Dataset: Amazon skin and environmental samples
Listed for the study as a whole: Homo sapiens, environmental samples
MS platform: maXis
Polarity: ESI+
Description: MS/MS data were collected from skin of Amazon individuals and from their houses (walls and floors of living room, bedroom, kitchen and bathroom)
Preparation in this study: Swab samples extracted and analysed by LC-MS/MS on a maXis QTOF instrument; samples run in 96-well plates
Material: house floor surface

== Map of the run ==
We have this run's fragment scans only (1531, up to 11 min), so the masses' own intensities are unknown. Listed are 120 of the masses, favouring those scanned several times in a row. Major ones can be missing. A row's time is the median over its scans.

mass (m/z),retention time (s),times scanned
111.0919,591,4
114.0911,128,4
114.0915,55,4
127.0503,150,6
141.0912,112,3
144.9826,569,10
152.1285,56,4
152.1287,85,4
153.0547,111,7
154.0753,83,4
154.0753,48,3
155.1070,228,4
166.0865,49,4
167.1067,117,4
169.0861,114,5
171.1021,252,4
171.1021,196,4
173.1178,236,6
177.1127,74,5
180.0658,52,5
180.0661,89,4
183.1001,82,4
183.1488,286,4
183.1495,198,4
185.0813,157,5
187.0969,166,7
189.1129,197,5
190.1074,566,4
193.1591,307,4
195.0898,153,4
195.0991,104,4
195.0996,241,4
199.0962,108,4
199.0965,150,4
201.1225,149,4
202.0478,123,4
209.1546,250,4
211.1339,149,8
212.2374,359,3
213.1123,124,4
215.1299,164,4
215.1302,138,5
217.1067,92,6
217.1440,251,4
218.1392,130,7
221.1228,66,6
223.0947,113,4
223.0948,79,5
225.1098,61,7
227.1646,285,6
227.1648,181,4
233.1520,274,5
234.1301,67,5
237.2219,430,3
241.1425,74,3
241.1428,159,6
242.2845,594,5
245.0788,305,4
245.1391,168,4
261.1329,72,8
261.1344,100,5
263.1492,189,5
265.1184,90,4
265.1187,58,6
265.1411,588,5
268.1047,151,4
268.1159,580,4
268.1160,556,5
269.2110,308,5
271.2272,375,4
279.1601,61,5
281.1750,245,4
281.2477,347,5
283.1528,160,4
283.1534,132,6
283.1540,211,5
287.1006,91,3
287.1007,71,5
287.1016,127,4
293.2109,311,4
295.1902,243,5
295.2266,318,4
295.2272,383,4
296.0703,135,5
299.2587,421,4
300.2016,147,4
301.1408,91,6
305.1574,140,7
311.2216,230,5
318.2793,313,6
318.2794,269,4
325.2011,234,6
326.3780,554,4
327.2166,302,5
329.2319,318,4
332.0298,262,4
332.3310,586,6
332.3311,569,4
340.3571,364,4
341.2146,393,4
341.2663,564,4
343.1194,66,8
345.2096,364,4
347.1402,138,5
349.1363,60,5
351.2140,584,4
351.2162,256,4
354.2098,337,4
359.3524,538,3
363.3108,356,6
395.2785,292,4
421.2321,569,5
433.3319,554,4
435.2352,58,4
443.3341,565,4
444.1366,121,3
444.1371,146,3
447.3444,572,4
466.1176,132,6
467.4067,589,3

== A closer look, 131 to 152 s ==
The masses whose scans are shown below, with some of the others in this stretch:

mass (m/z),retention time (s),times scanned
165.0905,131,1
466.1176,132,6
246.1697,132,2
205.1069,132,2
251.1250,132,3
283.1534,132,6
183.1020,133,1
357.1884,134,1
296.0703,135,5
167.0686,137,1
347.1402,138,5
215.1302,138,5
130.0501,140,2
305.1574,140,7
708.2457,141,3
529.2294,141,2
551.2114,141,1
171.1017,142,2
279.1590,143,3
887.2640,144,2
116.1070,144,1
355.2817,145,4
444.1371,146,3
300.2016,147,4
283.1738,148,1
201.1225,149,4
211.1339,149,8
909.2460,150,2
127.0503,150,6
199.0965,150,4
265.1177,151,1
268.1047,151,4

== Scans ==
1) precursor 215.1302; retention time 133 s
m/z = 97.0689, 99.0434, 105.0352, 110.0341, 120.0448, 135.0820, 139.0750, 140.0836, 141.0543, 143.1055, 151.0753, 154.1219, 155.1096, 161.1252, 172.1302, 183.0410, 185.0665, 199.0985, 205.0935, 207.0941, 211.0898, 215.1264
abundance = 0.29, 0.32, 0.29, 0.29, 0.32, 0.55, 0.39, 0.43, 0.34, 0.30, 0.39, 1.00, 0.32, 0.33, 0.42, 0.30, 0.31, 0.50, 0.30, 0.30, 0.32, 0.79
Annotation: Losses from the precursor: C2H4O2 to 155.1096. No confident formula. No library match.

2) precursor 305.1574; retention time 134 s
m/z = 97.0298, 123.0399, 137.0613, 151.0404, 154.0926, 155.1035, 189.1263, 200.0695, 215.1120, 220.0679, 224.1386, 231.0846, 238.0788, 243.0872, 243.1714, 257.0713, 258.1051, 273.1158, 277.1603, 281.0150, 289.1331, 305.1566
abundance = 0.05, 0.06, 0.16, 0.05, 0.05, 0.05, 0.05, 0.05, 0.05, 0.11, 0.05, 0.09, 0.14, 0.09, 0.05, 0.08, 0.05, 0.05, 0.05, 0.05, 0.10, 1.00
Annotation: Ion formula probably C12H26NaO7+. Another ion of the same compound would help confirm this.

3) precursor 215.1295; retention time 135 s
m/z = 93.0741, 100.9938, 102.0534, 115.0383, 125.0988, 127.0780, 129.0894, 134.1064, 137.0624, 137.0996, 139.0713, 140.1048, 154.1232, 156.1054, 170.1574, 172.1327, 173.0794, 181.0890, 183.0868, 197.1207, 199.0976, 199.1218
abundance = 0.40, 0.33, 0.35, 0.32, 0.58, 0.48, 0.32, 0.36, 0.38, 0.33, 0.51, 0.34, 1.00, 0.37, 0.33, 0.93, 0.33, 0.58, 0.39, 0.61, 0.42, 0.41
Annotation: By mass alone: 154.1232 C9H16NO+. No confident formula. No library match.

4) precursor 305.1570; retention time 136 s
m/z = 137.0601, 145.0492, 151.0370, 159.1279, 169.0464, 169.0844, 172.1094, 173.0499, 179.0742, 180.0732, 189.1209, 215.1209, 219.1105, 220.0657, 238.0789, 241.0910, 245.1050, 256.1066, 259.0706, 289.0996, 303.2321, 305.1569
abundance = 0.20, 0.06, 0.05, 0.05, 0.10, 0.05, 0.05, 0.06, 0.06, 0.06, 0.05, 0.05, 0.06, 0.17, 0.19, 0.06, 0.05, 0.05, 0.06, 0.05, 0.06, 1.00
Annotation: Ion formula probably C12H26NaO7+. Another ion of the same compound would help confirm this.

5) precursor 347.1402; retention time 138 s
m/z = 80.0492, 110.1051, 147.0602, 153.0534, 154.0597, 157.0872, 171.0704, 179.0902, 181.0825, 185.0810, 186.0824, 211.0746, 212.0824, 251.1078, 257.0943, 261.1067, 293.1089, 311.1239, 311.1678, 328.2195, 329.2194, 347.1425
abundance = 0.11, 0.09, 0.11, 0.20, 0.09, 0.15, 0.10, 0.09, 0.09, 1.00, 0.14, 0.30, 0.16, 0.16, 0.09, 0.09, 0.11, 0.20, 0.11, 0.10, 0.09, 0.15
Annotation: Losses from the precursor: 3 H2O to 293.1089. By mass alone: 80.0492 C5H6N+. No confident formula. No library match.

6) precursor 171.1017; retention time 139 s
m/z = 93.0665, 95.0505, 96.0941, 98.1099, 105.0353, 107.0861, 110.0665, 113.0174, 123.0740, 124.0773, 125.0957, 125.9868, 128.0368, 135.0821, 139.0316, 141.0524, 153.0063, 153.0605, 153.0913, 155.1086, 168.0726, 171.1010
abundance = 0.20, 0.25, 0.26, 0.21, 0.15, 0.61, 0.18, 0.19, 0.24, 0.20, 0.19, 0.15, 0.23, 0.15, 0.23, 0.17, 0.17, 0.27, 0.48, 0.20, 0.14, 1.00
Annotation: Likely formula C9H14O3 ([M+H]+, ion C9H15O3+).

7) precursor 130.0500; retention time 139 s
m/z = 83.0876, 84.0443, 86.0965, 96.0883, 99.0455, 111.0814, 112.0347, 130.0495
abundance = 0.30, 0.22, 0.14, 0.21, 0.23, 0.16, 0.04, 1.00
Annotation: Likely formula C5H7NO3 ([M+H]+, ion C5H8NO3+).

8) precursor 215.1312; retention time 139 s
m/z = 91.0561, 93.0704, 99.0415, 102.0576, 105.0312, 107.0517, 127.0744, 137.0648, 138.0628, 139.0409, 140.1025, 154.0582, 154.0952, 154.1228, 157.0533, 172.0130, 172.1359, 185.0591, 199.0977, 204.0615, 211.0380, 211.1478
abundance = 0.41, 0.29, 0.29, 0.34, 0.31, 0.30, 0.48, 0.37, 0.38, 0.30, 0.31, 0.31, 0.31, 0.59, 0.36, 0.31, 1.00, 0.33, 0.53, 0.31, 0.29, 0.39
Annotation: By mass alone: 93.0704 C7H9+. No confident formula. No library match.

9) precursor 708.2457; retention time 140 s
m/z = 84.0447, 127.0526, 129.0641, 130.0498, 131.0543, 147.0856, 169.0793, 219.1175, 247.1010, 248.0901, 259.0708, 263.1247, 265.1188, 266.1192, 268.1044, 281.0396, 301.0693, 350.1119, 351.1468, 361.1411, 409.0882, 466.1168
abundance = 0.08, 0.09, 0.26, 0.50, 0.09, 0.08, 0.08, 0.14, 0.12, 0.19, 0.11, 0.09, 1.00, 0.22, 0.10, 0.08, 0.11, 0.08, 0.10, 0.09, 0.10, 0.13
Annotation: By mass alone: 130.0498 C5H8NO3+, 84.0447 C4H6NO+. No confident formula. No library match.

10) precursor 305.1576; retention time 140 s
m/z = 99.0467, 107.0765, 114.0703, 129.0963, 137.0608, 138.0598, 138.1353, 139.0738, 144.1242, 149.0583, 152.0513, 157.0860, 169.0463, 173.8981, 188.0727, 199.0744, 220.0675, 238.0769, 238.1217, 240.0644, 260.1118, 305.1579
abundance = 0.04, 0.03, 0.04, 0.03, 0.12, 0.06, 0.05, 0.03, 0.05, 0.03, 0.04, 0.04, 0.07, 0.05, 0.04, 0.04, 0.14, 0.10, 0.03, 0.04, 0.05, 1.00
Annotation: Ion formula C12H26NaO7+; adduct and structure open. Another ion of the same compound would help confirm this.

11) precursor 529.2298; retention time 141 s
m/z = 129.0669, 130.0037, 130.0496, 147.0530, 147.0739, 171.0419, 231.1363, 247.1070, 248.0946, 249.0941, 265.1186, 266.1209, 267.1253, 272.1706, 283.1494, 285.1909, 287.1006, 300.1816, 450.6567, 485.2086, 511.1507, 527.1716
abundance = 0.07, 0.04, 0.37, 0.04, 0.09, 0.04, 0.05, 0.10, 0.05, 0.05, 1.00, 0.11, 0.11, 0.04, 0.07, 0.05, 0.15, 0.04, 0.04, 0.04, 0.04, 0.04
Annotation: Ion formula C26H33N4O8+; adduct and structure open. Class: Carboxylic acids and derivatives.
Peaks:
287.1006: C12H17NO7+•
285.1909: C13H25N4O3+
265.1186: C13H17N2O4+
247.1070: C13H15N2O3+
130.0496: C5H8NO3+
129.0669: C5H9N2O2+

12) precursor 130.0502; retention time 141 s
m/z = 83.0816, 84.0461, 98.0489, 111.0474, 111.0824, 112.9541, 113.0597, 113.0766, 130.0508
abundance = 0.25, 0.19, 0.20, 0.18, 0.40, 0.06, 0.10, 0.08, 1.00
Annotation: Ion formula probably C5H8NO3+.

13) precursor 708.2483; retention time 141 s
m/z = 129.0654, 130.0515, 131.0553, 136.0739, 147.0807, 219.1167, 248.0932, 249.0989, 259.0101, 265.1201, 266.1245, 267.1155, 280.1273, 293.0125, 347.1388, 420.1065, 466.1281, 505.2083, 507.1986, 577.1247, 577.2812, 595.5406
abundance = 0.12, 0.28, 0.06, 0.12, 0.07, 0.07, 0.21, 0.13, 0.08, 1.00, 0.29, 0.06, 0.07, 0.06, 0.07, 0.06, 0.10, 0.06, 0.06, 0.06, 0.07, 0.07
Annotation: By mass alone: 129.0654 C5H9N2O2+. No confident formula. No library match.

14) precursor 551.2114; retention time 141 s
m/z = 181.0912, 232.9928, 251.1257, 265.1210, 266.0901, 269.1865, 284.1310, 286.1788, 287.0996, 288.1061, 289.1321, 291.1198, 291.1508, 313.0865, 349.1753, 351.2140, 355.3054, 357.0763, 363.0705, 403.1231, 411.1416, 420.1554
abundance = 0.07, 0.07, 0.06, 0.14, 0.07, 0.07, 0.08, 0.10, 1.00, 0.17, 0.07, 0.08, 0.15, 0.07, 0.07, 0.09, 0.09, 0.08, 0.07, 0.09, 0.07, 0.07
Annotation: Ion formula C26H32N4NaO8+; adduct and structure open. Another ion of the same compound would help confirm this.
Peaks:
363.0705: C16H12N4NaO5+ (loss of C10H20O3)
351.2140: C19H28N4NaO+ (loss of C7H4O7)
266.0901: C13H13N3NaO2+

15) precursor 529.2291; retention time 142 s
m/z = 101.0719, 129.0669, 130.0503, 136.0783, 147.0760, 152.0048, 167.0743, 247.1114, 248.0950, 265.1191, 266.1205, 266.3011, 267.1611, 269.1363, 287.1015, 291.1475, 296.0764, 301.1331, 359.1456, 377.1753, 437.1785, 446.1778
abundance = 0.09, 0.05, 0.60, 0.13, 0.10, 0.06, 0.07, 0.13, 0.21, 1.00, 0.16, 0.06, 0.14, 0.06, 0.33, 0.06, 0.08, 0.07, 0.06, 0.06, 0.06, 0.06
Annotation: Ion formula C26H33N4O8+; adduct and structure open. A better scan would help confirm this.
Peaks:
359.1456: C15H23N2O8+ (loss of C11H10N2)
301.1331: C20H17N2O+
296.0764: C13H14NO7+
291.1475: C19H19N2O+
287.1015: C15H15N2O4+
267.1611: C16H19N4+
265.1191: C13H17N2O4+
248.0950: C16H12N2O+•
247.1114: C18H15O+
147.0760: C5H11N2O3+
130.0503: C5H8NO3+
129.0669: C5H9N2O2+
101.0719: C4H9N2O+

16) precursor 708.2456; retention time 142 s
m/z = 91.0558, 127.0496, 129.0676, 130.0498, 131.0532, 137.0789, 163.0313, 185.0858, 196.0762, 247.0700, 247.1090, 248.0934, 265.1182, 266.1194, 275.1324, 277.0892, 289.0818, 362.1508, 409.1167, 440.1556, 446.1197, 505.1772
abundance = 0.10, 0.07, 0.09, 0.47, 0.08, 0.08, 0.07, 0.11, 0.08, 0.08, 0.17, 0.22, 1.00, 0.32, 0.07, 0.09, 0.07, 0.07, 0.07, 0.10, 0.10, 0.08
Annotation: By mass alone: 130.0498 C5H8NO3+, 127.0496 C5H7N2O2+. No confident formula. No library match.

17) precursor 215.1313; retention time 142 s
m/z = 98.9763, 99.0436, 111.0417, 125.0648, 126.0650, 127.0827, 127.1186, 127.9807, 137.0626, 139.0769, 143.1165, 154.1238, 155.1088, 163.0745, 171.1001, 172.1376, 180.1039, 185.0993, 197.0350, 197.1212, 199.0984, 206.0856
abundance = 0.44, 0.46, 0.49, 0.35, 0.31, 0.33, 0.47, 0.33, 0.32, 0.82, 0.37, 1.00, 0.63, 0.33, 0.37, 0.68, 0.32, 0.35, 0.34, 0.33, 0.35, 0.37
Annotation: Losses from the precursor: H2O to 197.1212, C2H4O2 to 155.1088. No confident formula. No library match.

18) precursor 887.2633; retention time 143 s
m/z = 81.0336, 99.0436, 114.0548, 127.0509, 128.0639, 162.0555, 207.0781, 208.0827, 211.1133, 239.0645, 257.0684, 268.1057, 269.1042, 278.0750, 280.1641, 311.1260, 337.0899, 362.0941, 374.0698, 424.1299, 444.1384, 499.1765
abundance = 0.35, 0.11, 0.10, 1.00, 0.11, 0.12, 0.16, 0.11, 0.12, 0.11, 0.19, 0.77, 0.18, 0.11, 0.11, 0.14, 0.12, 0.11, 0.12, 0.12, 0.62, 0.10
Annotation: Ion formula probably C32H43N10O20+. Another ion of the same compound would help confirm this.
Peaks:
269.1042: C14H13N4O2+
207.0781: C13H9N3+•
162.0555: C9H8NO2+
127.0509: C5H7N2O2+
114.0548: C5H8NO2+
99.0436: C5H7O2+
81.0336: C5H5O+

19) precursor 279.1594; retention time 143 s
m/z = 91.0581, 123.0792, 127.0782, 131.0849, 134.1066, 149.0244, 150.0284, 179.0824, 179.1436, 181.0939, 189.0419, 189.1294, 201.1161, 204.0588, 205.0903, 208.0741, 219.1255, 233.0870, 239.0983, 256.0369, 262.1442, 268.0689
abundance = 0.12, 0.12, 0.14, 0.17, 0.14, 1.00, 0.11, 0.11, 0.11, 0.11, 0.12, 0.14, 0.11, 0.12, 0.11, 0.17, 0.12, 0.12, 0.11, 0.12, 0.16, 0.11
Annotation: Likely formula C16H22O4 ([M+H]+, ion C16H23O4+). Some main peaks are unassigned, so the spectrum may be mixed.

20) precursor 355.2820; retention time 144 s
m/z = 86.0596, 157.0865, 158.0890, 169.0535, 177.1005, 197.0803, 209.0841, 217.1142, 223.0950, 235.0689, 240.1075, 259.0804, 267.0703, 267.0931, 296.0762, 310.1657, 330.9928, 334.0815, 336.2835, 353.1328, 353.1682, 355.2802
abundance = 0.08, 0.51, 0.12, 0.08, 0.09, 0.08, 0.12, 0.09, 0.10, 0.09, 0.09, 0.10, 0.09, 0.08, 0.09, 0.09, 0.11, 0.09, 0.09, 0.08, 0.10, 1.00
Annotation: By mass alone: 86.0596 C4H8NO+. No confident formula. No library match.

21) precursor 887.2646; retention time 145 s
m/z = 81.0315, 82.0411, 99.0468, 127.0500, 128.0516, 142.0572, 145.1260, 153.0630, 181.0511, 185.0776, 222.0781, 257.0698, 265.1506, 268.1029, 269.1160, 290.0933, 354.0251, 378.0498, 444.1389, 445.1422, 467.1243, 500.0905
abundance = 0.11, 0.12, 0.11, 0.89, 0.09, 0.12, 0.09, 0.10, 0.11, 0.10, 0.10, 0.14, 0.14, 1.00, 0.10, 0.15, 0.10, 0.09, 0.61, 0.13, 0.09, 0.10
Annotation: Likely formula C16H21N5O10 ([2M+H]+, ion C32H43N10O20+). Another ion of the same compound would help confirm this.
Peaks:
222.0781: C12H8N5+
127.0500: C5H7N2O2+
81.0315: C3H3N3+•

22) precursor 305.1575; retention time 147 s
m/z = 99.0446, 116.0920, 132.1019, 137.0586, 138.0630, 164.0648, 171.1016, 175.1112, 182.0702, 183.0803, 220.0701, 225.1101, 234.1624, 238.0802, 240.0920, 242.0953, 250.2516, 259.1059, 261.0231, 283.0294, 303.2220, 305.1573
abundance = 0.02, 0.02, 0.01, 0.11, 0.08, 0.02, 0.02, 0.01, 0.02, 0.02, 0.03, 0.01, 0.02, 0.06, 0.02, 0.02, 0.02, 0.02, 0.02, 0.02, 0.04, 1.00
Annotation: Ion formula probably C12H26NaO7+. Another ion of the same compound would help confirm this.

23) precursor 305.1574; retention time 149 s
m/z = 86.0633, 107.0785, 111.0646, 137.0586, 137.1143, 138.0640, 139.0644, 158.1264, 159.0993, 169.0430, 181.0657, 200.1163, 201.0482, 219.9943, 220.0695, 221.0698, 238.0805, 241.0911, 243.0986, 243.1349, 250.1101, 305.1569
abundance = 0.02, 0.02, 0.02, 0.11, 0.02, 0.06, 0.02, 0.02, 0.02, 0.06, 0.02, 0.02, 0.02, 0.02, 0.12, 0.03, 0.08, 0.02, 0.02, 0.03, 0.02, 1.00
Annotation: Ion formula probably C12H26NaO7+. Another ion of the same compound would help confirm this.

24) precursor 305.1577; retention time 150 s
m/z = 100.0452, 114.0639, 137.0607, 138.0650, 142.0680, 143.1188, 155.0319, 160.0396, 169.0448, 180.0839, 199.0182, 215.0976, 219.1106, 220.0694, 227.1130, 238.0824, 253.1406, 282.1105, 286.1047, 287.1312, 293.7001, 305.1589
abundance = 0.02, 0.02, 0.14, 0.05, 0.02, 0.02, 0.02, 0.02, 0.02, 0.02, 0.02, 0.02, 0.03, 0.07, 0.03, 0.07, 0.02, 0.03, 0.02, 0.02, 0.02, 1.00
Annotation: By mass alone: 143.1188 C7H15N2O+, 137.0607 C8H9O2+. No confident formula. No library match.

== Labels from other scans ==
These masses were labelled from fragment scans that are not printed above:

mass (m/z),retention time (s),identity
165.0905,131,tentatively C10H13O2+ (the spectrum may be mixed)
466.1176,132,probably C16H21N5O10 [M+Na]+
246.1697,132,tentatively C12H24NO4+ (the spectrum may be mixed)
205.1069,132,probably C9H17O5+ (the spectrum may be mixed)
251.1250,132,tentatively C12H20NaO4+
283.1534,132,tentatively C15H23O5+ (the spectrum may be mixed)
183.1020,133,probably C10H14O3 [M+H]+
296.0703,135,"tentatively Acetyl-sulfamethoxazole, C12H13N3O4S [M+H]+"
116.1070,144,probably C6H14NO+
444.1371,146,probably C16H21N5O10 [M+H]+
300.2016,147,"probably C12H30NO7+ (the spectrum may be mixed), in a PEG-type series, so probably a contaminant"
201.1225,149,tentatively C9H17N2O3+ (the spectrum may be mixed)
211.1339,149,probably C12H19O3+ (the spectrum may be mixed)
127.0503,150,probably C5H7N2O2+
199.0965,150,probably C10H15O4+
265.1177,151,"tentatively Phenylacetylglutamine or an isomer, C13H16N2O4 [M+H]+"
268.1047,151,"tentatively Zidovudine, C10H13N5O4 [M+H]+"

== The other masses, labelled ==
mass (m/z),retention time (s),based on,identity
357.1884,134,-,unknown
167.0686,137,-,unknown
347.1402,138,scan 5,unknown
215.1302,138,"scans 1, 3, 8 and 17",unknown
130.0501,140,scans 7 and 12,probably C5H7NO3 [M+H]+
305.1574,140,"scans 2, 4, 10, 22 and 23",tentatively C12H26NaO7+
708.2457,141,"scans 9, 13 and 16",unknown
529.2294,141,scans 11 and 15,C26H33N4O8+
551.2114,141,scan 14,probably C26H32N4NaO8+
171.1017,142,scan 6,probably C9H14O3 [M+H]+
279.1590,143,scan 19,probably C16H22O4 [M+H]+ (the spectrum may be mixed)
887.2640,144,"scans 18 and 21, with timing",probably [2M+H]+ of the molecule that gives 444.1371 (C16H21N5O10)
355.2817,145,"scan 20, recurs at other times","unknown (perhaps background, or a peak's tail)"
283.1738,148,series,"likely a PEG-type polymer or detergent, in a series with steps of C2H4O"
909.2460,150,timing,probably [2M+Na]+ of the molecule that gives 444.1371 (C16H21N5O10)

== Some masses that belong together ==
- At 146 s, 3 masses probably come from one molecule, C16H21N5O10: 444.1371 [M+H]+, 887.2640 [2M+H]+ and 909.2460 [2M+Na]+.